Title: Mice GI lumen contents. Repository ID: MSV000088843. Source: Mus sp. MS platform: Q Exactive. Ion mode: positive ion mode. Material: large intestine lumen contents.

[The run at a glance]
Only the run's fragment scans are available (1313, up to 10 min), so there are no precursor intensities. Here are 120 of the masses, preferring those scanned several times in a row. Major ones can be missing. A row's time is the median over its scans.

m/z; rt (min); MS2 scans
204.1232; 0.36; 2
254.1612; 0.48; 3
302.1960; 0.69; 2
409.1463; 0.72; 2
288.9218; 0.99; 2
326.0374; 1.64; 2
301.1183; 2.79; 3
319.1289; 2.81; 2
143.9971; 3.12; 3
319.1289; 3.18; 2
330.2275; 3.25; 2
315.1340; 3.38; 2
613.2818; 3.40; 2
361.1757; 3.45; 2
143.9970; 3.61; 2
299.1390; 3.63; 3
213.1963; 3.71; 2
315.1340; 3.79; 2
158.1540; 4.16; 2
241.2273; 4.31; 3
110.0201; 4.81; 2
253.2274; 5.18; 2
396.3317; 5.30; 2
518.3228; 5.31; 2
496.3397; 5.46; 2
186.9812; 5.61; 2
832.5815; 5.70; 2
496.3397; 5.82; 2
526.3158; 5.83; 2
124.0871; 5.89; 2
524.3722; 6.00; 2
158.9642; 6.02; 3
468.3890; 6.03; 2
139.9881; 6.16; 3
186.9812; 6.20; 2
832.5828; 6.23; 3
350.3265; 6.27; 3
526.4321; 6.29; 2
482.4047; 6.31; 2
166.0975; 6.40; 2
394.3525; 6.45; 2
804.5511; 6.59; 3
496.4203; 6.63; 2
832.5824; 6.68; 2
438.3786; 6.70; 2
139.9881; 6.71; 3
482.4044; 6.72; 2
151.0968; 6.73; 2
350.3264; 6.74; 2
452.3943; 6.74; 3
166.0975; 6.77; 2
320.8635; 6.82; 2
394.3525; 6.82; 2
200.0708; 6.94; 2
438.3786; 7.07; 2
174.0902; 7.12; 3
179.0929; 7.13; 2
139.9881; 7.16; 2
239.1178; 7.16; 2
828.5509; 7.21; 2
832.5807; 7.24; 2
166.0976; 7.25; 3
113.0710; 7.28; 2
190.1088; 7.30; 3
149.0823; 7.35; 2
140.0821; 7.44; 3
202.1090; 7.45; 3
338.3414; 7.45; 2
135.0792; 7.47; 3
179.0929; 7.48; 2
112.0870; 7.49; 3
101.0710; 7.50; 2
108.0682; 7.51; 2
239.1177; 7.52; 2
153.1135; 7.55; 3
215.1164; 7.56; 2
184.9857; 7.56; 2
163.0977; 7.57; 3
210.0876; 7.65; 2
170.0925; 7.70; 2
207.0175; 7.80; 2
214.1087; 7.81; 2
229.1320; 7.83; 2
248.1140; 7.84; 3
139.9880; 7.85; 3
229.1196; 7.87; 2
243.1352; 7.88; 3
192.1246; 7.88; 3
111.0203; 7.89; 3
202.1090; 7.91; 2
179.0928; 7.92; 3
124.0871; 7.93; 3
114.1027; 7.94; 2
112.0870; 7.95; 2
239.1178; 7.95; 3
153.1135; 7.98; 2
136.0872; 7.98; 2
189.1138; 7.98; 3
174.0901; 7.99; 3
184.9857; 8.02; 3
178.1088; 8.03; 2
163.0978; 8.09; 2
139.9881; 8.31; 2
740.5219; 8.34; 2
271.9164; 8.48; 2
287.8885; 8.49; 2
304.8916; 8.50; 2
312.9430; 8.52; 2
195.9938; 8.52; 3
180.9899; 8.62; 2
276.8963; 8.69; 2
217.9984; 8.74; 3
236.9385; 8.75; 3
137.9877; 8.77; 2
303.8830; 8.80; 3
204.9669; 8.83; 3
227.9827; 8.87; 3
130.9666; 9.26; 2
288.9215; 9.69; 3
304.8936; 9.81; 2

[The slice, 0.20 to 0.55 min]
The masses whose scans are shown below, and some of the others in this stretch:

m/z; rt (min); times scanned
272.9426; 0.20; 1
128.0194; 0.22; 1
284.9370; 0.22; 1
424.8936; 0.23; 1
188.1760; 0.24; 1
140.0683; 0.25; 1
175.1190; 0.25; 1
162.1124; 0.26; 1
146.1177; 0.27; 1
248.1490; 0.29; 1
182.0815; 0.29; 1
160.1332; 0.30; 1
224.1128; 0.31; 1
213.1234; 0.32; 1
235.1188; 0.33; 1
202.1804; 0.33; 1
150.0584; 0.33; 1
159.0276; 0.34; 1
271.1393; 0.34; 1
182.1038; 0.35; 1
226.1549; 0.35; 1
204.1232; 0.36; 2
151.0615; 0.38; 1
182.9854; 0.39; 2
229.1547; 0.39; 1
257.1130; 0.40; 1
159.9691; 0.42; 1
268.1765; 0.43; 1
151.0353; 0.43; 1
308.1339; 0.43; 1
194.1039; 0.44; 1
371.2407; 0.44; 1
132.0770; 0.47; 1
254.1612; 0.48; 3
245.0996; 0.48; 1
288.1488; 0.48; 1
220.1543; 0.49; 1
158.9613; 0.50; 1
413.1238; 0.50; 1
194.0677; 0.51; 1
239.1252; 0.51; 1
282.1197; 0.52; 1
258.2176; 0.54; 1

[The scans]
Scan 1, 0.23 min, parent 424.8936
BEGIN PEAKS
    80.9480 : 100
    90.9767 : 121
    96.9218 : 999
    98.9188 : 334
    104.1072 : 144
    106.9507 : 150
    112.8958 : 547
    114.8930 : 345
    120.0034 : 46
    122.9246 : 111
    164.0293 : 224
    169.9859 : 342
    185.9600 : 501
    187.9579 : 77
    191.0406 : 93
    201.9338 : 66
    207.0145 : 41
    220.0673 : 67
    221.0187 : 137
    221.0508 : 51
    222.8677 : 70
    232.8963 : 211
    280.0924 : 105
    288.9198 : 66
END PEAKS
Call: Reads as inorganic or metal-containing ion. Estimated probability 0.65.

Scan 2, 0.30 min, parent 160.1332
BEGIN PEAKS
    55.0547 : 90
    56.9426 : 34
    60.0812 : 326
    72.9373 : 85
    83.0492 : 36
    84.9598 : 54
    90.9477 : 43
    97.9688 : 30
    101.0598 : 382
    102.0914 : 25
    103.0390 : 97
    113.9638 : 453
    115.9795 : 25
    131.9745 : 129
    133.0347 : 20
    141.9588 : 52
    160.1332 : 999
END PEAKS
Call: Ion formula C8H18NO2+; adduct and structure open.

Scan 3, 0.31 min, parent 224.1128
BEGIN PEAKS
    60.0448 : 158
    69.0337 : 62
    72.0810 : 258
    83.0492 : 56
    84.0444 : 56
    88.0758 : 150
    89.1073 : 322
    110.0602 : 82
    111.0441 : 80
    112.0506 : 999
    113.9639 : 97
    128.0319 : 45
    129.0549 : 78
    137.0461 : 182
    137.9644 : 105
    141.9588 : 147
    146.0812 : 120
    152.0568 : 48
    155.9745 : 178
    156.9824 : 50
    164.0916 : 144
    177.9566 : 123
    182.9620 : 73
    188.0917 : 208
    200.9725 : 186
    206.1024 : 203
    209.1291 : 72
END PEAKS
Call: Tentative composition C8H18NO6+.

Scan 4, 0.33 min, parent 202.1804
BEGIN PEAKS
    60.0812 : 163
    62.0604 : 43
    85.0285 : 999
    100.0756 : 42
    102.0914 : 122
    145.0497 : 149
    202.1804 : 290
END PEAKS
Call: Tentative composition C11H24NO2+. Estimated probability 0.60.
Peaks: 202.1804 C11H24NO2+ (precursor); 102.0914 C5H12NO+ (loss of C6H12O); 100.0756 C5H10NO+ (loss of C6H14O); 85.0285 C4H5O2+; 62.0604 C2H8NO+ (loss of C9H16O); 60.0812 C3H10N+ (loss of C8H14O2)

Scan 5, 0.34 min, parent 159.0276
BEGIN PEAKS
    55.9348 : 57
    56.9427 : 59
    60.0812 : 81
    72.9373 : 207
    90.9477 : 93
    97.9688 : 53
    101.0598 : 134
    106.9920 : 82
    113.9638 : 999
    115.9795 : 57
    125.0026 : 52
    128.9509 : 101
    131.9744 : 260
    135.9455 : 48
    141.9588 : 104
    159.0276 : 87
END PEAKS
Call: Reads as inorganic or metal-containing ion. Estimated probability 0.80.

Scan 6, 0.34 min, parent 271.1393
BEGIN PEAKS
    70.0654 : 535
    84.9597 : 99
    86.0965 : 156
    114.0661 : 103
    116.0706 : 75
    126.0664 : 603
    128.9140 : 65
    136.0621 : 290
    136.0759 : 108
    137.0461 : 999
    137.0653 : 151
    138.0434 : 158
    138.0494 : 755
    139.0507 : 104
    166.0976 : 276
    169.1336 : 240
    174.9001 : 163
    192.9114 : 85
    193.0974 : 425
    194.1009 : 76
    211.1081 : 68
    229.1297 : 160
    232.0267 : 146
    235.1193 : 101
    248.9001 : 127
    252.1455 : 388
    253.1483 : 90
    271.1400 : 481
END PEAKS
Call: Mass differences fit 2 H2O to 235.1193, C2H2O to 229.1297. Low-mass fragments fit 169.1336 C9H17N2O+, 166.0976 C8H12N3O+, 137.0461 C5H5N4O+, 136.0759 C8H10NO+, 136.0621 C5H6N5+, 126.0664 C5H8N3O+, 116.0706 C5H10NO2+, 114.0661 C4H8N3O+, 86.0965 C5H12N+, 70.0654 C4H8N+.

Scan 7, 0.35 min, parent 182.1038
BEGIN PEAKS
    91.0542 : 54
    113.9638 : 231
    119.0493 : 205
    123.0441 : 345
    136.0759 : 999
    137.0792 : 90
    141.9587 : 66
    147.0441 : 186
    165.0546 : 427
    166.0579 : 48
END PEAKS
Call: Low-mass fragments fit 136.0759 C8H10NO+, 123.0441 C7H7O2+.

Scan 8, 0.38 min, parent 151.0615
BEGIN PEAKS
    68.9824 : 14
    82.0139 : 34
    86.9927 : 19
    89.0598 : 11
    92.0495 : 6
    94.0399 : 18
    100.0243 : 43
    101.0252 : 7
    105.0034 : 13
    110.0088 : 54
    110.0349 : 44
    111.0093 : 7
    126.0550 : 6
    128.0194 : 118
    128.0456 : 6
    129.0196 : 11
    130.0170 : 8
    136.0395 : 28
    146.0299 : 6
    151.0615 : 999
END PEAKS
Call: Tentative composition C5H12NO2S+. The selected precursor is its M+1 isotope peak.

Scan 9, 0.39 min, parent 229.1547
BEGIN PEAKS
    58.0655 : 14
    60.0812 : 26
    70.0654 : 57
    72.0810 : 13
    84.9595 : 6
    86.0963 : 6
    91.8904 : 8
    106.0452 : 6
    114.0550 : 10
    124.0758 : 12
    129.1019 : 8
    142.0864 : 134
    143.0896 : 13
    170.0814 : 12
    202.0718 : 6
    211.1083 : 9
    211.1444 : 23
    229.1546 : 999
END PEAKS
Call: Tentatively Tmap, CC(C(=O)N1CCCC1C(=O)[O-])[N+](C)(C)C (C11H21N2O3, [M]+). Estimated probability 0.69. Likely class: Carboxylic acids and derivatives.
Candidates for C11H20N2O3 [M]+, with the chance of each: 0.69 Tmap, CC(C(=O)N1CCCC1C(=O)[O-])[N+](C)(C)C; 0.31 other
Peaks: 229.1546 C11H21N2O3+ (precursor); 211.1444 C11H19N2O2+ (loss of H2O); 170.0814 C8H12NO3+ (loss of C3H9N); 142.0864 C7H12NO2+ (loss of C4H9NO); 129.1019 C6H13N2O+ (loss of C5H8O2); 124.0758 C7H10NO+ (loss of C4H11NO2); 114.0550 C5H8NO2+ (loss of C6H13NO); 86.0963 C5H12N+ (loss of C6H9NO3); 72.0810 C4H10N+ (loss of C7H11NO3); 70.0654 C4H8N+ (loss of C7H13NO3); 60.0812 C3H10N+ (loss of C8H11NO3); 58.0655 C3H8N+ (loss of C8H13NO3)

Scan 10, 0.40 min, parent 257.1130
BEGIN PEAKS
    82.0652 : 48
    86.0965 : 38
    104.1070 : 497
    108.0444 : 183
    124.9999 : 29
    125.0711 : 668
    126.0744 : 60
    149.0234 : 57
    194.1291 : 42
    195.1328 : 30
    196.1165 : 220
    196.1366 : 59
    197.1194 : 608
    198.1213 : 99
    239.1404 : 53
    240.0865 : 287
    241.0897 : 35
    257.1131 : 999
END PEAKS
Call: Tentatively 1-(beta-Ribofuranosyl)-1,4-dihydronicotinamide, NC(=O)C1=CN(C2OC(CO)C(O)C2O)C=CC1 (C11H16N2O5, [M+H]+). Estimated probability 0.58.
Candidates for C11H16N2O5 [M+H]+, with the chance of each: 0.58 1-(beta-Ribofuranosyl)-1,4-dihydronicotinamide, NC(=O)C1=CN(C2OC(CO)C(O)C2O)C=CC1; 0.42 other
Peaks: 257.1131 C11H17N2O5+ (precursor); 240.0865 C11H14NO5+ (loss of NH3); 149.0234 C8H5O3+; 125.0711 C6H9N2O+ (loss of C5H8O4); 108.0444 C6H6NO+ (loss of C5H11NO4); 104.1070 C5H14NO+ (loss of C6H3NO4); 86.0965 C5H12N+ (loss of C6H5NO5); 82.0652 C5H8N+ (loss of C6H9NO5)

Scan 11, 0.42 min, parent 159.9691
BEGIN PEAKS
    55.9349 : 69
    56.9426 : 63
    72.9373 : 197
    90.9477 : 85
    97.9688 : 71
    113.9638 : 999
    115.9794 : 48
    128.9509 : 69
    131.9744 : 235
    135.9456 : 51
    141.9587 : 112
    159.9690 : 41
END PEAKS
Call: Reads as inorganic or metal-containing ion. Estimated probability 0.80.

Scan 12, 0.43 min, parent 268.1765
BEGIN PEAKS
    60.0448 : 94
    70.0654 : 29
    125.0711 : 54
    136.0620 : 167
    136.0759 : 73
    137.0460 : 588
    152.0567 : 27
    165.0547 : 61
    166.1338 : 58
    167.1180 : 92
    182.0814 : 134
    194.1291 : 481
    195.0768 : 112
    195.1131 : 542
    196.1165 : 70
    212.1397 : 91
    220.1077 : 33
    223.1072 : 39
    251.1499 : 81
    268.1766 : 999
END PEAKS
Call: Mass differences fit NH3 to 251.1499. Low-mass fragments fit 167.1180 C9H15N2O+, 166.1338 C9H16N3+, 137.0460 C5H5N4O+, 136.0620 C5H6N5+, 125.0711 C6H9N2O+, 60.0448 C2H6NO+.

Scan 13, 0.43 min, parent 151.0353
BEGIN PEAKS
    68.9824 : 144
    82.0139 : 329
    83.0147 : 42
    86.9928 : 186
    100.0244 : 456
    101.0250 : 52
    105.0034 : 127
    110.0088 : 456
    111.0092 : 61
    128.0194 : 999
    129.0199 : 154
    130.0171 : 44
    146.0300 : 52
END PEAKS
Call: Reads as magnesium adduct ion (MgC5H7N2O2+). Estimated probability 0.79.

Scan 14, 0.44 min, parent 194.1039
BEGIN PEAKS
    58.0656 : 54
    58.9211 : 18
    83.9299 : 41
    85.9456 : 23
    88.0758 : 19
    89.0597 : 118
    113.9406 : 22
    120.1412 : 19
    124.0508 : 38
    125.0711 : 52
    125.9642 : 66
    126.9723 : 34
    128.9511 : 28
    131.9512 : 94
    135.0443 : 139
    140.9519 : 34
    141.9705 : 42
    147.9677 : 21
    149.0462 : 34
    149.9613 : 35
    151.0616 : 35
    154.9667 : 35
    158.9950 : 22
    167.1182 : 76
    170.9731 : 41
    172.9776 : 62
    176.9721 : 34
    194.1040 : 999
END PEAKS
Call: Tentative composition C8H12N5O+. This spectrum alone may not be enough to confirm it.

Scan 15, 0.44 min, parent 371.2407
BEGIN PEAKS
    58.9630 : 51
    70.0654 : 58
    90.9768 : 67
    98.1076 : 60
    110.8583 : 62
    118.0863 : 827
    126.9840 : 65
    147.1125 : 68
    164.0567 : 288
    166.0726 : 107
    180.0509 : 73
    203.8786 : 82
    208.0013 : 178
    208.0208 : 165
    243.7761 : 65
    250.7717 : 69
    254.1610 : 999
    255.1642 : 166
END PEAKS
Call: Low-mass fragments fit 166.0726 C6H8N5O+, 164.0567 C6H6N5O+, 147.1125 C6H15N2O2+, 118.0863 C5H12NO2+, 70.0654 C4H8N+.

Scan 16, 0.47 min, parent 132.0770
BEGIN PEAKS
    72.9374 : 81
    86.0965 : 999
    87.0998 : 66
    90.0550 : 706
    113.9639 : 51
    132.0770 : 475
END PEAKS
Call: Ion formula C4H10N3O2+; adduct and structure open.

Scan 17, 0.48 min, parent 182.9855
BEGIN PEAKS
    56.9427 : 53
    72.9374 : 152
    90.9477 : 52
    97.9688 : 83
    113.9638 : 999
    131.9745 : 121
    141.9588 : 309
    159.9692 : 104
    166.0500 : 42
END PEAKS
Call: Reads as inorganic or metal-containing ion. Estimated probability 0.80.

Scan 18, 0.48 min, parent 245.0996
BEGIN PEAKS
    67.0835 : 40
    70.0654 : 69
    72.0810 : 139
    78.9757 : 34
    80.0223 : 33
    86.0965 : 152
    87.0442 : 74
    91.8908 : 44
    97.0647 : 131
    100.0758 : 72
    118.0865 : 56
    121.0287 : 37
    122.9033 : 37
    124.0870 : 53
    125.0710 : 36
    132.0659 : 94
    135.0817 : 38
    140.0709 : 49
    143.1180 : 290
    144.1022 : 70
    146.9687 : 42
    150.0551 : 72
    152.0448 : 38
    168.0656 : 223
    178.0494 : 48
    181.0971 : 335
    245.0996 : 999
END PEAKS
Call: Low-mass fragments fit 168.0656 C8H10NO3+, 140.0709 C7H10NO2+, 125.0710 C6H9N2O+, 124.0870 C6H10N3+, 100.0758 C5H10NO+, 87.0442 C4H7O2+, 86.0965 C5H12N+, 72.0810 C4H10N+, 70.0654 C4H8N+.

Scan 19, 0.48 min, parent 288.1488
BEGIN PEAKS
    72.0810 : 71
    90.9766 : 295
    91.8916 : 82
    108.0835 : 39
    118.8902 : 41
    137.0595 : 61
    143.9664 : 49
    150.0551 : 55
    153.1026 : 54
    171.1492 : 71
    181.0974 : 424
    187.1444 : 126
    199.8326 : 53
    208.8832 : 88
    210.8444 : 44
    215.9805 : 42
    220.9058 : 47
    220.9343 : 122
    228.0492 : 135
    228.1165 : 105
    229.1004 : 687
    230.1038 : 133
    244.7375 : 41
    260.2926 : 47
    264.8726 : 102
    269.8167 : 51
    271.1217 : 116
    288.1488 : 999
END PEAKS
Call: Mass differences fit NH3 to 271.1217. Low-mass fragments fit 171.1492 C9H19N2O+, 153.1026 C8H13N2O+, 72.0810 C4H10N+.

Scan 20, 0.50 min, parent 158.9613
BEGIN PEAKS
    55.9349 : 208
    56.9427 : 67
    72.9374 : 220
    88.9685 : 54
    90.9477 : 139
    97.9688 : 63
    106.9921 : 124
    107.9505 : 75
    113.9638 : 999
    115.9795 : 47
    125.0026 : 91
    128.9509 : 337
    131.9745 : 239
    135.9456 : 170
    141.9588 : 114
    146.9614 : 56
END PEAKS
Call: Reads as salt cluster ion. Estimated probability 0.80.

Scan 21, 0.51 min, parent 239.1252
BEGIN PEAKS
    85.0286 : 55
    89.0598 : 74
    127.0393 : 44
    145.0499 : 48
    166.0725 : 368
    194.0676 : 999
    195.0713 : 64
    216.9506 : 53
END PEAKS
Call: Mass differences fit C2H7N to 194.0676. Low-mass fragments fit 166.0725 C6H8N5O+, 89.0598 C4H9O2+, 85.0286 C4H5O2+. Ranked ion formulas (unconfirmed): C9H15N6O2+ 0.20.

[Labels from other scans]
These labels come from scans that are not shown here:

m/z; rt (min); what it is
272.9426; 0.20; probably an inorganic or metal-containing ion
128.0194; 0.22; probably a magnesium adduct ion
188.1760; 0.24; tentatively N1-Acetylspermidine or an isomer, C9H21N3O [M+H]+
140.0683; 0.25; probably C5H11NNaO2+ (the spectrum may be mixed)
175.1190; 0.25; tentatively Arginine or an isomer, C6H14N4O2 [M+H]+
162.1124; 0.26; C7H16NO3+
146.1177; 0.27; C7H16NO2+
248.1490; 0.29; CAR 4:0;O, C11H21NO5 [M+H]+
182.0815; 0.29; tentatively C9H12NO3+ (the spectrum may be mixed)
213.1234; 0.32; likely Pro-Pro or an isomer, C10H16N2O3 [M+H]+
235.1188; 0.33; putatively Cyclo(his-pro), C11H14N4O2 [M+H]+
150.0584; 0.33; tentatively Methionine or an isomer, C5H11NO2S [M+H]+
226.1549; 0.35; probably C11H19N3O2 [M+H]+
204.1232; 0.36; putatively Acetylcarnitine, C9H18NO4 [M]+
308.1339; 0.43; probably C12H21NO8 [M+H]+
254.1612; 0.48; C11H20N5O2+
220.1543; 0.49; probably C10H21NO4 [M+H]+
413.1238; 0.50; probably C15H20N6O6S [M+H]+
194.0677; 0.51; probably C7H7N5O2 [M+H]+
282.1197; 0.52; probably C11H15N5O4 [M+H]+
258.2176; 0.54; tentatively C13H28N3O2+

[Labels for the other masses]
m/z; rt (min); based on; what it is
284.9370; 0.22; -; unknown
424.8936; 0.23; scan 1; probably an inorganic or metal-containing ion
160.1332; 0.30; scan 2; probably C8H18NO2+
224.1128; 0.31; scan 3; tentatively C8H18NO6+
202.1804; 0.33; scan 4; tentatively C11H24NO2+
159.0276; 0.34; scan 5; probably an inorganic or metal-containing ion
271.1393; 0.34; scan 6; unknown
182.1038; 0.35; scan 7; unknown
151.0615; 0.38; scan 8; perhaps an isotope peak of C5H12NO2S+
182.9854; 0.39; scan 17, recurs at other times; probably an inorganic or metal-containing ion (perhaps background, or a peak's tail)
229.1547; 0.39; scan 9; tentatively Tmap, C11H21N2O3 [M]+
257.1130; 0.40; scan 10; tentatively 1-(beta-Ribofuranosyl)-1,4-dihydronicotinamide, C11H16N2O5 [M+H]+
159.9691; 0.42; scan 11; probably an inorganic or metal-containing ion
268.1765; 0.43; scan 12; unknown
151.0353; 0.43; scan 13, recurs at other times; probably a magnesium adduct ion (perhaps background, or a peak's tail)
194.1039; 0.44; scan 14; tentatively C8H12N5O+
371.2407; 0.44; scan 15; unknown
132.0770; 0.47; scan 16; probably C4H10N3O2+
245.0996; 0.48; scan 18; unknown
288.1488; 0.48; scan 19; unknown
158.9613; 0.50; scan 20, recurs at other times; probably a salt cluster ion (perhaps background, or a peak's tail)
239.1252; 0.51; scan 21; unknown